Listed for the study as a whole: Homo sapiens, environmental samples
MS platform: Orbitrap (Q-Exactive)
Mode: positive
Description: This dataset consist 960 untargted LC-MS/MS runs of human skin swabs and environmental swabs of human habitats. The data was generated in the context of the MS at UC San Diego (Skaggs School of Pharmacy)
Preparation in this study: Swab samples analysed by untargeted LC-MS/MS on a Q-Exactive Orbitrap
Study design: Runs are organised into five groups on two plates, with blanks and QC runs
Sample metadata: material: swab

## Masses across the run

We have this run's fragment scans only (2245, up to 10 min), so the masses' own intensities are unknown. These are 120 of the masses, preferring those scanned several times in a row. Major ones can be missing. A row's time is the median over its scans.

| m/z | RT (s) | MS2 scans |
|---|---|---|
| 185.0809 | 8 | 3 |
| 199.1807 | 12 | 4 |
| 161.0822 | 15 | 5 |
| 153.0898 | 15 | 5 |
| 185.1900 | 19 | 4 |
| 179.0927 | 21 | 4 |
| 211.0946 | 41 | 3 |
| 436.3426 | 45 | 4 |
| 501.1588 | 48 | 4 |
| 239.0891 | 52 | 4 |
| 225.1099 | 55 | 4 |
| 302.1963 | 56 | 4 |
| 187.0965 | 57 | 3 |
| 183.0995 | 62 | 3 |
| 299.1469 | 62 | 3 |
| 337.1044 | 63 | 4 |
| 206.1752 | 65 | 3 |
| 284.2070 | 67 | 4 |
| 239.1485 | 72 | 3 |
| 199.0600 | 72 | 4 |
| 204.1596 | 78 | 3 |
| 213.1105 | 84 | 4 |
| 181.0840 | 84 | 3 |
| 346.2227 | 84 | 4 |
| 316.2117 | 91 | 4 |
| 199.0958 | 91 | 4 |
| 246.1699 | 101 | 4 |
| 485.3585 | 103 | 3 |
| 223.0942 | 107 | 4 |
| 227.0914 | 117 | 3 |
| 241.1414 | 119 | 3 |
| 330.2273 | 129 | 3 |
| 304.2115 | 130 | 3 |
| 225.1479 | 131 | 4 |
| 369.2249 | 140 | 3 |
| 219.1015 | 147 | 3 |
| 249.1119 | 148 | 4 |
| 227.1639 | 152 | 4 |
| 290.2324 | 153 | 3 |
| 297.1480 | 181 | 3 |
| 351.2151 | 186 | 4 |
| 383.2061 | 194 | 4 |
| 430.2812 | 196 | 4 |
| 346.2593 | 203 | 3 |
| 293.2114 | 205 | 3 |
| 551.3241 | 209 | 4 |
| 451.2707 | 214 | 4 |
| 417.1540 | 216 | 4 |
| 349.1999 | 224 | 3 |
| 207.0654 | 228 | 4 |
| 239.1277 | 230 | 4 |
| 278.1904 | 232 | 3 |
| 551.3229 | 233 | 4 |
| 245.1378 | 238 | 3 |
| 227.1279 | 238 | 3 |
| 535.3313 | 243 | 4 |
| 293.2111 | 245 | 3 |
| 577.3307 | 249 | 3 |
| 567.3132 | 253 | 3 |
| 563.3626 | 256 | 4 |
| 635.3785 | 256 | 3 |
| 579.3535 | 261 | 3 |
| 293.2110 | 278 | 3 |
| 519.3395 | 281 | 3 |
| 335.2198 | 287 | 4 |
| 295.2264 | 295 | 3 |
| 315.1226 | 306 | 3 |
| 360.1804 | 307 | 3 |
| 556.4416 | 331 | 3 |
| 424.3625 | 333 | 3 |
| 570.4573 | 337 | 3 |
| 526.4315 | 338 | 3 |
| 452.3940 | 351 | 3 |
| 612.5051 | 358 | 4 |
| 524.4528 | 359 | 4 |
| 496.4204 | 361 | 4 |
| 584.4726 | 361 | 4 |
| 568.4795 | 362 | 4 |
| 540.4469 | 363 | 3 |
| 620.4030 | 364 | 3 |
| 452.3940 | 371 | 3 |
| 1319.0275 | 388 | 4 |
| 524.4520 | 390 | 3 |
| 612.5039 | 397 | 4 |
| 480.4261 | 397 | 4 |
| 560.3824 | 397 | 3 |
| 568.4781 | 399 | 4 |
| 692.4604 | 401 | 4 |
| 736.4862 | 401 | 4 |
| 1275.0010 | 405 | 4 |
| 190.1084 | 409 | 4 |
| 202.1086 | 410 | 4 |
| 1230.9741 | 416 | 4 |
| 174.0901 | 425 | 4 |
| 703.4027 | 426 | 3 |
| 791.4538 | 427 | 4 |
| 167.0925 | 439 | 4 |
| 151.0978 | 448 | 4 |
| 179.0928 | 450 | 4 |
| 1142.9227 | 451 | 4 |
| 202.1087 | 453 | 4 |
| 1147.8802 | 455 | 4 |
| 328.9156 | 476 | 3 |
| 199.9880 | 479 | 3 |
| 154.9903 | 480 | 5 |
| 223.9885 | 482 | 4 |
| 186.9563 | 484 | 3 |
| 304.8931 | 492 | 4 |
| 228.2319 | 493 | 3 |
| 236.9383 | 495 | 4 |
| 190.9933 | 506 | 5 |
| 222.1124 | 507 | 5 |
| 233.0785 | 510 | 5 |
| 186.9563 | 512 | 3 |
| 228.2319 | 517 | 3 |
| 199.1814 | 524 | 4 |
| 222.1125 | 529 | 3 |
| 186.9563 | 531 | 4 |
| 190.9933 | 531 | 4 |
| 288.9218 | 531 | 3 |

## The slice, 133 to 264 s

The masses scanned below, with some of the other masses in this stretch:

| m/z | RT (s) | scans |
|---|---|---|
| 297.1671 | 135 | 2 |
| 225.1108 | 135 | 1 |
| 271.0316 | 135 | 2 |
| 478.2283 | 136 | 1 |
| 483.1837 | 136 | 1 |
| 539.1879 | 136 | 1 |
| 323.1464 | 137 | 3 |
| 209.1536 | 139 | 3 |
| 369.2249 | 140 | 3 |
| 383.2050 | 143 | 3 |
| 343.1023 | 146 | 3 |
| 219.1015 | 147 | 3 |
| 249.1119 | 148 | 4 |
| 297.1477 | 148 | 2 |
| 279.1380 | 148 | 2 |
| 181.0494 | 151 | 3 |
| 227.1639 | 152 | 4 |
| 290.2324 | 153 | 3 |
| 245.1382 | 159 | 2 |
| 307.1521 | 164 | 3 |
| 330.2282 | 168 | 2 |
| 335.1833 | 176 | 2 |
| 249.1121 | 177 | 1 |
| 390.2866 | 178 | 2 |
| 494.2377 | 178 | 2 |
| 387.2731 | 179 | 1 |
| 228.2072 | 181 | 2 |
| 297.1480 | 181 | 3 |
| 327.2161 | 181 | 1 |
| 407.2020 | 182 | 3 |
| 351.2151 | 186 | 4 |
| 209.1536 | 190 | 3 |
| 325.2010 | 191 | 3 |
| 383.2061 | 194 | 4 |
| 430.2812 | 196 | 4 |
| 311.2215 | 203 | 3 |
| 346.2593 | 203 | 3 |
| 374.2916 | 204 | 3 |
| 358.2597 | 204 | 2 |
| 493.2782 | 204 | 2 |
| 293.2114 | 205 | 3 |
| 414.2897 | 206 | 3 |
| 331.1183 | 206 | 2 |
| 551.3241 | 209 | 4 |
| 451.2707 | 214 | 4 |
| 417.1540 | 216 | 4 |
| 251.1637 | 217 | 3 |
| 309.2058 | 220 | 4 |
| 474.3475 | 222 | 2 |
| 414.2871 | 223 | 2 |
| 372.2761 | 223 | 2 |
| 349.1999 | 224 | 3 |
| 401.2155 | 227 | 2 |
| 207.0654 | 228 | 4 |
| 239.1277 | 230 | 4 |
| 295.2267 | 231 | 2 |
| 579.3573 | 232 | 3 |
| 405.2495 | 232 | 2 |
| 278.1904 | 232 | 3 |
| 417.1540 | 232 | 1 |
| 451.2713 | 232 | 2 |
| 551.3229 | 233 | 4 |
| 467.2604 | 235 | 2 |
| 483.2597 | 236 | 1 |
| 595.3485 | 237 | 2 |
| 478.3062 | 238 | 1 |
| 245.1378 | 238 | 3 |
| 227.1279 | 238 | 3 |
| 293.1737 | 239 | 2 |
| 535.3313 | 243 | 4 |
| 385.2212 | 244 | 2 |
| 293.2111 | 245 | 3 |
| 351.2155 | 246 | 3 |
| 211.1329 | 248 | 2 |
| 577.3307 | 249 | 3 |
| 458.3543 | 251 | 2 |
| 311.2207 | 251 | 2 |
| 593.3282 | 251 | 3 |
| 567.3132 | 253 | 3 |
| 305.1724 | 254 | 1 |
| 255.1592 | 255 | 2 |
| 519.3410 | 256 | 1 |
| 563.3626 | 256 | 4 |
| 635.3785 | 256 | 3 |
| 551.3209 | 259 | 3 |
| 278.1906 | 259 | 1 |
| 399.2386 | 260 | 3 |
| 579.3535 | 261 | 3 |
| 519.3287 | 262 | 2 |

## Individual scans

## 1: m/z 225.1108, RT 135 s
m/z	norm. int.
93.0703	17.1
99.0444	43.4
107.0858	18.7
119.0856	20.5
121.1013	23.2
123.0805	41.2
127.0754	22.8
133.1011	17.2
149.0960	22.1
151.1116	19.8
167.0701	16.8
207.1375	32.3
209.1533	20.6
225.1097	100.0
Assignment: Neutral losses: C2H2O3 to 151.1116. By mass alone: 133.1011 C10H13+, 127.0754 C7H11O2+, 121.1013 C9H13+, 119.0856 C9H11+, 107.0858 C8H11+, 99.0444 C5H7O2+, 93.0703 C7H9+.

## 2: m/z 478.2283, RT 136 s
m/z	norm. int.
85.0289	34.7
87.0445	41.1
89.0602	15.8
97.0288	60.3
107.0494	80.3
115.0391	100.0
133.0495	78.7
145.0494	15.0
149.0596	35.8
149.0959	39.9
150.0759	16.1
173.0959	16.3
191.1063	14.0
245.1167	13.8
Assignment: [M+NH4]+ of C21H32O11; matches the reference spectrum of O1C(COC2OCC(O)(CO)C2O)C(O)C(O)C(O)C1OC(C)CCc1ccc(O)cc1. A positional isomer or stereoisomer could give the same spectrum. Class: Lipids and lipid-like molecules / Fatty Acyls.
Annotated peaks: 245.1167: C15H17O3+ | 191.1063: C12H15O2+ | 173.0959: C12H13O+ | 150.0759: C5H12NO4+ | 149.0959: C10H13O+ | 149.0596: C9H9O2+ | 145.0494: C6H9O4+ | 133.0495: C5H9O4+ | 115.0391: C5H7O3+ | 107.0494: C7H7O+ | 97.0288: C5H5O2+ | 87.0445: C4H7O2+ | 85.0289: C4H5O2+

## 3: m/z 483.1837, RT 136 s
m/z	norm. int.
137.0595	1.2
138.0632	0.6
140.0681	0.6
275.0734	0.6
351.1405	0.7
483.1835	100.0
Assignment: Comes out with scan 2, and together they fit one molecule, C21H32O11, as [M+NH4]+ there and [M+Na]+ here. That would make the ion C21H32NaO11+.
Annotated peaks: 483.1835: precursor | 351.1405: C16H24NaO7+ (C5H8O4 lost) | 275.0734: C9H16NaO8+ | 137.0595: C8H9O2+

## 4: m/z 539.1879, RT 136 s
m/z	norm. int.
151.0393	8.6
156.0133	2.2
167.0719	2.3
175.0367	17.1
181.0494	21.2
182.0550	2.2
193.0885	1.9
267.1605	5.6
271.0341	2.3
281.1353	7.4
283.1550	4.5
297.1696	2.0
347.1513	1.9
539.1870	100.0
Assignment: Likely formula C27H32O10 ([M+Na]+, ion C27H32NaO10+). This ion alone may not settle the call. (p = 0.78).
Annotated peaks: 539.1870: precursor | 297.1696: C16H25O5+ | 283.1550: C15H23O5+ | 281.1353: C13H22NaO5+ | 267.1605: C15H23O4+ | 181.0494: C9H9O4+ | 175.0367: C8H8NaO3+ | 151.0393: C8H7O3+

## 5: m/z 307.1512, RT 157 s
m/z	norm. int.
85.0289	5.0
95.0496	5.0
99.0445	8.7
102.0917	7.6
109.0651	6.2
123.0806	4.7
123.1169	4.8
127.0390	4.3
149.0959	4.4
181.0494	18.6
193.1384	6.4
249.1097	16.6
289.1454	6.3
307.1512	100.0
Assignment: Likely formula C15H24O5 ([M+Na]+, ion C15H24NaO5+). (p = 0.93).
Annotated peaks: 307.1512: precursor | 249.1097: C12H18NaO4+ (C3H6O lost) | 181.0494: C9H9O4+ | 149.0959: C10H13O+ (C5H11NaO4 lost) | 127.0390: C6H7O3+ (C9H17NaO2 lost) | 123.1169: C9H15+ (C6H9NaO5 lost) | 109.0651: C7H9O+ (C8H15NaO4 lost) | 99.0445: C5H7O2+ | 95.0496: C6H7O+ | 85.0289: C4H5O2+

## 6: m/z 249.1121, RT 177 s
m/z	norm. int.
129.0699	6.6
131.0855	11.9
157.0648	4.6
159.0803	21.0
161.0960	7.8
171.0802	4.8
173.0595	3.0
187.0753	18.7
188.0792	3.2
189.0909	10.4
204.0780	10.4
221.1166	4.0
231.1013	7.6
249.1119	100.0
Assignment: Level 3: related to the [M+H-H2O]+ ion of 1-[3-hydroxy-2-(2-hydroxypropan-2-yl)-2,3-dihydro-1-benzofuran-5-yl]ethanone, CC(=O)c1ccc2c(c1)C(O)C(C(C)(C)O)O2, with +CH2O (+30.0106 Da). 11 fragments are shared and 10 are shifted. Ion formula C14H17O4+. Treat the relationship as a lead only.
Annotated peaks: 249.1119: precursor | 231.1013: C14H15O3+ (H2O lost) | 204.0780: C12H12O3+• | 189.0909: C12H13O2+ (C2H4O2 lost) | 187.0753: C12H11O2+ (C2H6O2 lost) | 171.0802: C12H11O+ (C2H6O3 lost) | 161.0960: C11H13O+ (C3H4O3 lost) | 159.0803: C11H11O+ (C3H6O3 lost) | 157.0648: C11H9O+ (C3H8O3 lost) | 131.0855: C10H11+ (C4H6O4 lost) | 129.0699: C10H9+ (C4H8O4 lost)

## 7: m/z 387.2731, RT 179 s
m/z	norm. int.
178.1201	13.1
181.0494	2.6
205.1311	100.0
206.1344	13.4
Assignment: Ion formula C20H36N4NaO2+; adduct and structure open. (p = 0.98).
Annotated peaks: 205.1311: C10H18N2NaO+ (C10H18N2O lost) | 178.1201: C9H17NNaO+

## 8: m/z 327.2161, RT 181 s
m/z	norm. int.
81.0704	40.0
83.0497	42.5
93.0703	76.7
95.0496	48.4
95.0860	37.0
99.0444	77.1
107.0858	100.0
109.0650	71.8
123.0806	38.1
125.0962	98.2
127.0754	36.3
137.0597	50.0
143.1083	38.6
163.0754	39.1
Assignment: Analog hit: Sterebin A | CC(=O)C=CC1C(C)(O)C(O)C(O)C2C(C)(C)CCCC21C | [M+H]+ | delta +15.9949 | +O. (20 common, 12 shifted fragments) That gives C18H30O5 ([M+H]+). Treat the relationship as a lead only.
Annotated peaks: 137.0597: C8H9O2+ (C10H22O3 lost) | 127.0754: C7H11O2+ | 109.0650: C7H9O+ | 107.0858: C8H11+ | 99.0444: C5H7O2+ | 95.0860: C7H11+ | 95.0496: C6H7O+ | 93.0703: C7H9+ | 83.0497: C5H7O+ | 81.0704: C6H9+

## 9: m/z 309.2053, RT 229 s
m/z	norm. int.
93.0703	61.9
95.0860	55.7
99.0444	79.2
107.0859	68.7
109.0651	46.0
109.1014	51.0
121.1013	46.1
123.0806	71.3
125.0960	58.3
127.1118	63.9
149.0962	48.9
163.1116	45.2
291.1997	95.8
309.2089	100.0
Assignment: By mass alone: 149.0962 C10H13O+, 127.1118 C8H15O+, 121.1013 C9H13+, 109.1014 C8H13+, 109.0651 C7H9O+, 107.0859 C8H11+, 99.0444 C5H7O2+, 95.0860 C7H11+, 93.0703 C7H9+.

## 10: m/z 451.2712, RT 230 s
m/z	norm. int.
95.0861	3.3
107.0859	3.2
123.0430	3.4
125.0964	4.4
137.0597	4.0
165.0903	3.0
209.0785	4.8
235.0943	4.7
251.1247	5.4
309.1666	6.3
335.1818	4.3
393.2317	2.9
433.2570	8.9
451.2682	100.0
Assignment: By mass alone: 107.0859 C8H11+, 95.0861 C7H11+.

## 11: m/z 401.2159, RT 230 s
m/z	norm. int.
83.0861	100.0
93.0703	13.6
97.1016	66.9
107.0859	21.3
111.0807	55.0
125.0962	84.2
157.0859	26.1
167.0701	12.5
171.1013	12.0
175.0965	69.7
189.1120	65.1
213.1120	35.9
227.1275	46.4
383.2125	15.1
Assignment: By mass alone: 111.0807 C7H11O+, 107.0859 C8H11+, 97.1016 C7H13+, 93.0703 C7H9+, 83.0861 C6H11+. Candidate ion formulas, none certain: C20H33O8+, score 0.45.

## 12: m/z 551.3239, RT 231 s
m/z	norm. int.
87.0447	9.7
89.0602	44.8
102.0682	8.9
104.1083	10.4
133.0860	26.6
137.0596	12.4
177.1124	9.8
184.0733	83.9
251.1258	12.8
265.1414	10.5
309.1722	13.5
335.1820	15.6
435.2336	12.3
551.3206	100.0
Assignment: By mass alone: 133.0860 C6H13O3+, 89.0602 C4H9O2+, 87.0447 C4H7O2+. Often a marker: 133.0860 (polyethylene glycol unit), 89.0602 (polyethylene glycol unit); isomers are possible.

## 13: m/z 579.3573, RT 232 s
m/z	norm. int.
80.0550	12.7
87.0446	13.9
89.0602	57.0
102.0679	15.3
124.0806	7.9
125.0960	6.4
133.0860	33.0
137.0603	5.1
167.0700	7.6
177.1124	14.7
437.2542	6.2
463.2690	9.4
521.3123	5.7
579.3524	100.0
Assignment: By mass alone: 137.0603 C8H9O2+, 133.0860 C6H13O3+, 89.0602 C4H9O2+, 87.0446 C4H7O2+. Often a marker: 133.0860 (polyethylene glycol unit), 89.0602 (polyethylene glycol unit); isomers are possible.

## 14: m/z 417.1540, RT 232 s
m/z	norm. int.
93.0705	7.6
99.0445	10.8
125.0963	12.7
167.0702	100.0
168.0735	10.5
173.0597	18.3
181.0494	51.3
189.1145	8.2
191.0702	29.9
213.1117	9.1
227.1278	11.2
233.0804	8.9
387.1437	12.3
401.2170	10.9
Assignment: Tentatively Ciwujiatone, COc1cc(C(=O)C2COC(c3cc(OC)c(O)c(OC)c3)C2CO)cc(OC)c1O (C22H26O9, [M+H-H2O]+). (p = 0.53).
Annotated peaks: 387.1437: C21H23O7+ (CH2O lost) | 233.0804: C13H13O4+ (C9H12O4 lost) | 227.1278: C12H19O4+ (C10H6O4 lost) | 213.1117: C11H17O4+ | 191.0702: C11H11O3+ | 181.0494: C9H9O4+ | 173.0597: C11H9O2+ | 167.0702: C9H11O3+ | 99.0445: C5H7O2+ | 93.0705: C7H9+
Ranked candidates for C22H26O9 [M+H-H2O]+: Ciwujiatone, COc1cc(C(=O)C2COC(c3cc(OC)c(O)c(OC)c3)C2CO)cc(OC)c1O (0.53) | COc1cc(C2OCC3C2COC3(O)c2cc(OC)c(O)c(OC)c2)cc(OC)c1O (in silico) (0.03) | not listed (0.44)

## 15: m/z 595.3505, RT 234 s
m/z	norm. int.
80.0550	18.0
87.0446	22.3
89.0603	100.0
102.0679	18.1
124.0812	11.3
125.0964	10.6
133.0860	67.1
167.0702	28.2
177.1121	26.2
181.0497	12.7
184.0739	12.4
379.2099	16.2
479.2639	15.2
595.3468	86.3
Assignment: By mass alone: 133.0860 C6H13O3+, 89.0603 C4H9O2+, 87.0446 C4H7O2+. Often a marker: 133.0860 (polyethylene glycol unit), 89.0603 (polyethylene glycol unit); isomers are possible.

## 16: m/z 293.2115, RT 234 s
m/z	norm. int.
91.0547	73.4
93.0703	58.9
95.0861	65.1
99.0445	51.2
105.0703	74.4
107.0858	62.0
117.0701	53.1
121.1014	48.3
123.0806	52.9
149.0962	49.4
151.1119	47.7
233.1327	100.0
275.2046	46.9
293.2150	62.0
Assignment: By mass alone: 151.1119 C10H15O+, 149.0962 C10H13O+, 121.1014 C9H13+, 117.0701 C9H9+, 107.0858 C8H11+, 105.0703 C8H9+, 99.0445 C5H7O2+, 95.0861 C7H11+, 93.0703 C7H9+, 91.0547 C7H7+. Often a marker: 91.0547 (benzyl or tropylium); isomers are possible.

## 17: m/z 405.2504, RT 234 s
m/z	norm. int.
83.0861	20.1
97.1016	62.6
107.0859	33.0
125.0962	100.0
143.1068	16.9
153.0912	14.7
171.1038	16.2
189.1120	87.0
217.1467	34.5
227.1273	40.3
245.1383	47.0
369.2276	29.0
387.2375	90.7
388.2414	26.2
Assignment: Best ion formula, uncertain: C20H37O8+.
Annotated peaks: 387.2375: C20H35O7+ (H2O lost) | 369.2276: C20H33O6+ (2 H2O lost) | 245.1383: C12H21O5+ (C8H16O3 lost) | 227.1273: C12H19O4+ (C8H18O4 lost) | 189.1120: C9H17O4+ | 153.0912: C9H13O2+ | 143.1068: C8H15O2+ | 107.0859: C8H11+ | 97.1016: C7H13+ | 83.0861: C6H11+

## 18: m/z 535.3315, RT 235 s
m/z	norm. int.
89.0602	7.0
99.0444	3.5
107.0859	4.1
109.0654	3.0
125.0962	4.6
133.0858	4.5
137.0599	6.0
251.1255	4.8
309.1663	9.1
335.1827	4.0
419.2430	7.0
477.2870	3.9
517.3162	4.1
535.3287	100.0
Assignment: By mass alone: 109.0654 C7H9O+, 107.0859 C8H11+, 99.0444 C5H7O2+, 89.0602 C4H9O2+. Often a marker: 89.0602 (polyethylene glycol unit); isomers are possible.

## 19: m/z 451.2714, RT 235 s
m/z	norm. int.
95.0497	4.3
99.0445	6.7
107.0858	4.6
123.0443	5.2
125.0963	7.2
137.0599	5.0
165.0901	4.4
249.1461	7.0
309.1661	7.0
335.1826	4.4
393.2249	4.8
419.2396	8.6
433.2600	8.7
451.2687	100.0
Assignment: Best ion formula, uncertain: C21H40NO9+. The selected precursor is its M+1 isotope peak.

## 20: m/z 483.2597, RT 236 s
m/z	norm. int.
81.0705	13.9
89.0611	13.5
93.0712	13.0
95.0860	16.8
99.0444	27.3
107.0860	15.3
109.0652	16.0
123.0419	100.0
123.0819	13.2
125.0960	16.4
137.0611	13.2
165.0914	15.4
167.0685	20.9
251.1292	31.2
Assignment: By mass alone: 109.0652 C7H9O+, 107.0860 C8H11+, 99.0444 C5H7O2+, 95.0860 C7H11+, 81.0705 C6H9+.

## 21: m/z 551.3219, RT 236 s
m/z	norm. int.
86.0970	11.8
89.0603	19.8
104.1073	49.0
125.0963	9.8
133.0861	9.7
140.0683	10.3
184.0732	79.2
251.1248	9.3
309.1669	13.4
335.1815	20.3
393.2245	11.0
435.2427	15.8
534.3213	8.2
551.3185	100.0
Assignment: By mass alone: 133.0861 C6H13O3+, 104.1073 C5H14NO+, 89.0603 C4H9O2+, 86.0970 C5H12N+. Often a marker: 104.1073 (choline), 89.0603 (polyethylene glycol unit); isomers are possible.

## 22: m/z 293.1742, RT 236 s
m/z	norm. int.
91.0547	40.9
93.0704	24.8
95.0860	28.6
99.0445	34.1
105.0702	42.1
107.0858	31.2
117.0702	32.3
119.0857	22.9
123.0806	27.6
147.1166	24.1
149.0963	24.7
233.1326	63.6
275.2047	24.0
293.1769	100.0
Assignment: Best ion formula, uncertain: C17H25O4+. Possibly formed in the source. (p = 0.77).
Annotated peaks: 293.1769: precursor | 149.0963: C10H13O+ (C7H12O3 lost) | 147.1166: C11H15+ (C6H10O4 lost) | 119.0857: C9H11+ (C8H14O4 lost) | 117.0702: C9H9+ (C8H16O4 lost) | 107.0858: C8H11+ (C9H14O4 lost) | 105.0702: C8H9+ (C9H16O4 lost) | 99.0445: C5H7O2+ (C12H18O2 lost) | 95.0860: C7H11+ (C10H14O4 lost) | 93.0704: C7H9+ | 91.0547: C7H7+

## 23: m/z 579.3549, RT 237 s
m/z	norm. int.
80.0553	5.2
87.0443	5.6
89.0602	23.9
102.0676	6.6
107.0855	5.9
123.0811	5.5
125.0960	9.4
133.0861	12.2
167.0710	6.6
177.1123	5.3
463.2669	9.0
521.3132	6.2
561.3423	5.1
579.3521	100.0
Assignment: Best ion formula, uncertain: C32H51O9+. A better scan would help confirm this. (p = 0.79).
Annotated peaks: 579.3521: precursor | 561.3423: C32H49O8+ (H2O lost) | 521.3132: C29H45O8+ (C3H6O lost) | 167.0710: C9H11O3+ | 107.0855: C8H11+ | 87.0443: C4H7O2+

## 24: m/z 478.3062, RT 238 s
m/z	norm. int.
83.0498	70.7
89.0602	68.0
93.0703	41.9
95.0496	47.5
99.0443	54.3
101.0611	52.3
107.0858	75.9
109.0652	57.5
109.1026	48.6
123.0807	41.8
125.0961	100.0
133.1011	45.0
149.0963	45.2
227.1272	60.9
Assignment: By mass alone: 149.0963 C10H13O+, 133.1011 C10H13+, 109.0652 C7H9O+, 107.0858 C8H11+, 99.0443 C5H7O2+, 95.0496 C6H7O+, 93.0703 C7H9+, 89.0602 C4H9O2+, 83.0498 C5H7O+. Often a marker: 89.0602 (polyethylene glycol unit); isomers are possible.

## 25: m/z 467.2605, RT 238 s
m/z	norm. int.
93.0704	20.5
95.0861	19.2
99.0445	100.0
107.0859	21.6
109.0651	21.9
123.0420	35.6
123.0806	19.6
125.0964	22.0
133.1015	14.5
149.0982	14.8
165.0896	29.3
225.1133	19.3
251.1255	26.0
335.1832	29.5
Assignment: By mass alone: 133.1015 C10H13+, 109.0651 C7H9O+, 107.0859 C8H11+, 99.0445 C5H7O2+, 95.0861 C7H11+, 93.0704 C7H9+.

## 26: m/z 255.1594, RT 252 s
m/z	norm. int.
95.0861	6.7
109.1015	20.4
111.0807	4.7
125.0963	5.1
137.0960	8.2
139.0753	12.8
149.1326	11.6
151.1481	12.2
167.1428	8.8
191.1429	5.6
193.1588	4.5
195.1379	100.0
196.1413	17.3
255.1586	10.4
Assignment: Ion formula C14H23O4+; adduct and structure open. (p = 0.99).
Annotated peaks: 255.1586: precursor | 195.1379: C12H19O2+ (C2H4O2 lost) | 193.1588: C13H21O+ (CH2O3 lost) | 191.1429: C13H19O+ (CH2O2 + H2O lost) | 167.1428: C11H19O+ (C3H4O3 lost) | 151.1481: C11H19+ (C3H4O4 lost) | 149.1326: C11H17+ (C3H6O4 lost) | 139.0753: C8H11O2+ (C6H12O2 lost) | 137.0960: C9H13O+ (C5H10O3 lost) | 111.0807: C7H11O+ (C7H12O3 lost) | 109.1015: C8H13+ (C6H10O4 lost) | 95.0861: C7H11+ (C7H12O4 lost)

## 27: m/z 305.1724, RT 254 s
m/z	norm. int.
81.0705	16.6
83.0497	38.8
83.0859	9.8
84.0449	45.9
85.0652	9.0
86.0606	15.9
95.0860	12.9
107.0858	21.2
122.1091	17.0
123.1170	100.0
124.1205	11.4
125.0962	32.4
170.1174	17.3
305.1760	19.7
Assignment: Ion formula C16H26NaO4+; adduct and structure open. This ion alone may not settle the call. (p = 0.95).
Annotated peaks: 305.1760: precursor | 123.1170: C9H15+ (C7H11NaO4 lost) | 107.0858: C8H11+ (C8H15NaO4 lost) | 95.0860: C7H11+ | 85.0652: C5H9O+ | 83.0859: C6H11+ | 83.0497: C5H7O+ | 81.0705: C6H9+

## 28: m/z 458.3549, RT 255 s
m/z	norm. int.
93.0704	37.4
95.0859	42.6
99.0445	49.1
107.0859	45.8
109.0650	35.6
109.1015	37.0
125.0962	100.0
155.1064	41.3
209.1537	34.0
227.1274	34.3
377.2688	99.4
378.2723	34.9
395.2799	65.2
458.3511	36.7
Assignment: By mass alone: 109.1015 C8H13+, 109.0650 C7H9O+, 107.0859 C8H11+, 99.0445 C5H7O2+, 95.0859 C7H11+, 93.0704 C7H9+.

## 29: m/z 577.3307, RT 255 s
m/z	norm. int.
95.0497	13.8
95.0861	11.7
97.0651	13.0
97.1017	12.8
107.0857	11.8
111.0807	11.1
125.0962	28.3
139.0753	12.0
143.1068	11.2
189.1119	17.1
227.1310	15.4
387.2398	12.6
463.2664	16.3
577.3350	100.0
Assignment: By mass alone: 143.1068 C8H15O2+, 111.0807 C7H11O+, 107.0857 C8H11+, 97.1017 C7H13+, 97.0651 C6H9O+, 95.0861 C7H11+, 95.0497 C6H7O+.

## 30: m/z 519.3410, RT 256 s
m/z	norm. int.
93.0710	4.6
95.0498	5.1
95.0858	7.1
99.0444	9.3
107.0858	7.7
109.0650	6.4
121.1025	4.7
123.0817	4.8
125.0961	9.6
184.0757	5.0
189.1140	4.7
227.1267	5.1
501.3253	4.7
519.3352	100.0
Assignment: By mass alone: 109.0650 C7H9O+, 107.0858 C8H11+, 99.0444 C5H7O2+, 95.0858 C7H11+, 95.0498 C6H7O+.

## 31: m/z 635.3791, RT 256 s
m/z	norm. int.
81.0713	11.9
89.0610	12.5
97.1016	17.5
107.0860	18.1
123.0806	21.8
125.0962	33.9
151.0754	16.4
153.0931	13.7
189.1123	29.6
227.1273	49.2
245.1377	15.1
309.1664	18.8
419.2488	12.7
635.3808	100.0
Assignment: By mass alone: 107.0860 C8H11+, 97.1016 C7H13+.

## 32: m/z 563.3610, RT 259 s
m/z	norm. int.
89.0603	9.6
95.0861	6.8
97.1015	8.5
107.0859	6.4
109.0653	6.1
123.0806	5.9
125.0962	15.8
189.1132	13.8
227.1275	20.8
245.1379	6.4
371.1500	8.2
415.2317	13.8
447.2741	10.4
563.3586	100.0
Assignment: By mass alone: 109.0653 C7H9O+, 107.0859 C8H11+, 97.1015 C7H13+, 95.0861 C7H11+, 89.0603 C4H9O2+. Often a marker: 89.0603 (polyethylene glycol unit); isomers are possible.

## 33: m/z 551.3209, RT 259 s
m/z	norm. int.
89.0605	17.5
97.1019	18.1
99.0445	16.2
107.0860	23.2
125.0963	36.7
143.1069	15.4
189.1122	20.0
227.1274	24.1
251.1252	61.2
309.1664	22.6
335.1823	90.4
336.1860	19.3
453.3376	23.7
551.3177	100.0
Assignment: By mass alone: 143.1069 C8H15O2+, 107.0860 C8H11+, 99.0445 C5H7O2+, 97.1019 C7H13+, 89.0605 C4H9O2+. Often a marker: 89.0605 (polyethylene glycol unit); isomers are possible.

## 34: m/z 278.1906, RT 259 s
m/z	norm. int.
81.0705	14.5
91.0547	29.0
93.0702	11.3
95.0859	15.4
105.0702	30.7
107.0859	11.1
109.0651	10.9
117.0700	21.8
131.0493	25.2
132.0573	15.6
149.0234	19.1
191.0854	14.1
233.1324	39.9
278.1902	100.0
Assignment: Ion formula C20H24N+; adduct and structure open. (p = 1.00).
Annotated peaks: 278.1902: precursor | 233.1324: C18H17+ (C2H7N lost) | 191.0854: C15H11+ (C5H13N lost) | 117.0700: C9H9+ (C11H15N lost) | 107.0859: C8H11+ (C12H13N lost) | 105.0702: C8H9+ (C12H15N lost) | 95.0859: C7H11+ (C13H13N lost) | 93.0702: C7H9+ (C13H15N lost) | 91.0547: C7H7+ (C13H17N lost) | 81.0705: C6H9+ (C14H15N lost)

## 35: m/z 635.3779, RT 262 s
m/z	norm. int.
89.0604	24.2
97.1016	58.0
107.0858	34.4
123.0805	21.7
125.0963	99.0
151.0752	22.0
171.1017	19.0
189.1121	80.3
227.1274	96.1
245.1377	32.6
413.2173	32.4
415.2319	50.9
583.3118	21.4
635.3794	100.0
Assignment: Level 4: C35H54O10 | [M+H]+.
Annotated peaks: 635.3794: precursor | 415.2319: C21H35O8+ | 413.2173: C21H33O8+ | 227.1274: C12H19O4+ | 189.1121: C9H17O4+ | 171.1017: C9H15O3+ | 151.0752: C9H11O2+ | 107.0858: C8H11+ | 97.1016: C7H13+

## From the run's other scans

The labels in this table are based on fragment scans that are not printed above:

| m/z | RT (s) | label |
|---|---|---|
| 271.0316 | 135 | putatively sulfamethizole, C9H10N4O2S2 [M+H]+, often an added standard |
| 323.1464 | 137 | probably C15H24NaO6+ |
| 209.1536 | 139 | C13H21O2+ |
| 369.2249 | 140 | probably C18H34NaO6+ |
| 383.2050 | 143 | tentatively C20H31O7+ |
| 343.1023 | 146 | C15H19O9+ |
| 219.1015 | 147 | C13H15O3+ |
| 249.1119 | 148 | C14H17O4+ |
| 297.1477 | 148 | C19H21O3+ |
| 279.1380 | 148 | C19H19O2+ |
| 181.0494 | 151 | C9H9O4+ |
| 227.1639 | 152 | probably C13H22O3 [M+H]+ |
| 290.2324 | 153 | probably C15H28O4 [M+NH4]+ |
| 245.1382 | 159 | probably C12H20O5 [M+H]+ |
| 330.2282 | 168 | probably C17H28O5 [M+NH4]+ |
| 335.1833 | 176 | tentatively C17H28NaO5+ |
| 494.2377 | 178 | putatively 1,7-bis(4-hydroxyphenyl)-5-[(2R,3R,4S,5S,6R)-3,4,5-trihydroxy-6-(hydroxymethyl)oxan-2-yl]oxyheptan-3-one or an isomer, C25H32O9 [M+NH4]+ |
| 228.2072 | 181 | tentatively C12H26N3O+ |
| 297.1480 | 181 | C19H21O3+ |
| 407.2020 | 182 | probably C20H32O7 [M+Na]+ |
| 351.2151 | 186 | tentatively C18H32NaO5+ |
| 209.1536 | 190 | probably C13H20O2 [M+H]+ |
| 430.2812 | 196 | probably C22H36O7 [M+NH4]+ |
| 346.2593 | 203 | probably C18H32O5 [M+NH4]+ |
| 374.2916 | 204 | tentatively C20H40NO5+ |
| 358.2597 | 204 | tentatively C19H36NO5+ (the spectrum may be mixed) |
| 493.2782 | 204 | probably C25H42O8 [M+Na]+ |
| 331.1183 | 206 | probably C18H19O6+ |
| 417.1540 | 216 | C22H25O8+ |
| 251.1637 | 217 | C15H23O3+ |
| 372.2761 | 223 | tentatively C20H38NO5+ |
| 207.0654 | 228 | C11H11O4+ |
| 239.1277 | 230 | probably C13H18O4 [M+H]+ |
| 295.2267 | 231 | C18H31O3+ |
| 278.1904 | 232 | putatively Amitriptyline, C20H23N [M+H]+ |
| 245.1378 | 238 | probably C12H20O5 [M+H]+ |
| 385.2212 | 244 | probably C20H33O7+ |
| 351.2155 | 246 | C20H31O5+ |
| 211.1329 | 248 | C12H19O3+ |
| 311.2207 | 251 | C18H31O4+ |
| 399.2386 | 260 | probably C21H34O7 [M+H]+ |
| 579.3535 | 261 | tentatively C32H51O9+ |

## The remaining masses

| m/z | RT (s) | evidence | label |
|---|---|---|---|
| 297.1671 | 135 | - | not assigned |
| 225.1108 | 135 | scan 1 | not assigned |
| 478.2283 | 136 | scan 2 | putatively CC(CCc1ccc(O)cc1)OC1OC(COC2OCC(O)(CO)C2O)C(O)C(O)C1O or an isomer, C21H32O11 [M+NH4]+ |
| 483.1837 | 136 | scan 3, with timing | probably [M+Na]+ of the molecule that gives 478.2283 (C21H32O11) |
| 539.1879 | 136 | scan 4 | probably C27H32O10 [M+Na]+ |
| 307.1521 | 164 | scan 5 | probably C15H24O5 [M+Na]+ |
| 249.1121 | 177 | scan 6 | C14H17O4+ |
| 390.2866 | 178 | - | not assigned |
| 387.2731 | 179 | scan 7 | C20H36N4NaO2+ |
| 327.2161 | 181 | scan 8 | probably C18H30O5 [M+H]+ |
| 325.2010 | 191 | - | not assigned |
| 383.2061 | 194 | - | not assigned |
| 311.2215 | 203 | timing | probably [M+H-H2O]+ of the molecule that gives 346.2593 (C18H32O5) |
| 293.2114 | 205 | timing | probably [M+H-2H2O]+ of the molecule that gives 346.2593 (C18H32O5) |
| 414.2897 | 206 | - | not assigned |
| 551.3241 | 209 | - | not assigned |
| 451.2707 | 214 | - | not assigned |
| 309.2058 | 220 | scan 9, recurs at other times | not assigned (perhaps background, or a peak's tail) |
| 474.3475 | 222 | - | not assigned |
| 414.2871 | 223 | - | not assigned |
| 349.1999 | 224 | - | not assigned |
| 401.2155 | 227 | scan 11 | not assigned |
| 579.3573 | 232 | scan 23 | tentatively C32H51O9+ |
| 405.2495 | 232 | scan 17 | tentatively C20H37O8+ |
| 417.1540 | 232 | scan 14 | tentatively Ciwujiatone, C22H26O9 [M+H-H2O]+ |
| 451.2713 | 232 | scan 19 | perhaps an isotope peak of C21H40NO9+ |
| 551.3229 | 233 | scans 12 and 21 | not assigned |
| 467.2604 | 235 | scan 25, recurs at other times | not assigned (perhaps background, or a peak's tail) |
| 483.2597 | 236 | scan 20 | not assigned |
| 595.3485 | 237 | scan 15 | not assigned |
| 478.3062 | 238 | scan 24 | not assigned |
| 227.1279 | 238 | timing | probably [M+H-H2O]+ of the molecule that gives 245.1378 (C12H20O5) |
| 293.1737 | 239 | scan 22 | tentatively C17H25O4+ |
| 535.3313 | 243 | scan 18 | not assigned |
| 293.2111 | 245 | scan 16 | not assigned |
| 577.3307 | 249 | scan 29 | not assigned |
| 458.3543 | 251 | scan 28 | not assigned |
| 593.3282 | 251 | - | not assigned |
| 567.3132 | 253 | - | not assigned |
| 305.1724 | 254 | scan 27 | probably C16H26NaO4+ |
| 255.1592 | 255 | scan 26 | C14H23O4+ |
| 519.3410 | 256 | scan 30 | not assigned |
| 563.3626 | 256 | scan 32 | not assigned |
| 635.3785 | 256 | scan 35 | probably C35H54O10 [M+H]+ |
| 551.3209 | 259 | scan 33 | not assigned |
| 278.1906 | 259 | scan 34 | C20H24N+ |
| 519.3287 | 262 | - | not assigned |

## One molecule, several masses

- At 136 s, 2 masses probably come from one molecule, putatively CC(CCc1ccc(O)cc1)OC1OC(COC2OCC(O)(CO)C2O)C(O)C(O)C1O or an isomer (C21H32O11): 478.2283 [M+NH4]+ and 483.1837 [M+Na]+.
- At 203 s, 3 masses probably come from one molecule, C18H32O5: 346.2593 [M+NH4]+, 311.2215 [M+H-H2O]+ and 293.2114 [M+H-2H2O]+.
- At 238 s, 2 masses probably come from one molecule, C12H20O5: 245.1378 [M+H]+ and 227.1279 [M+H-H2O]+.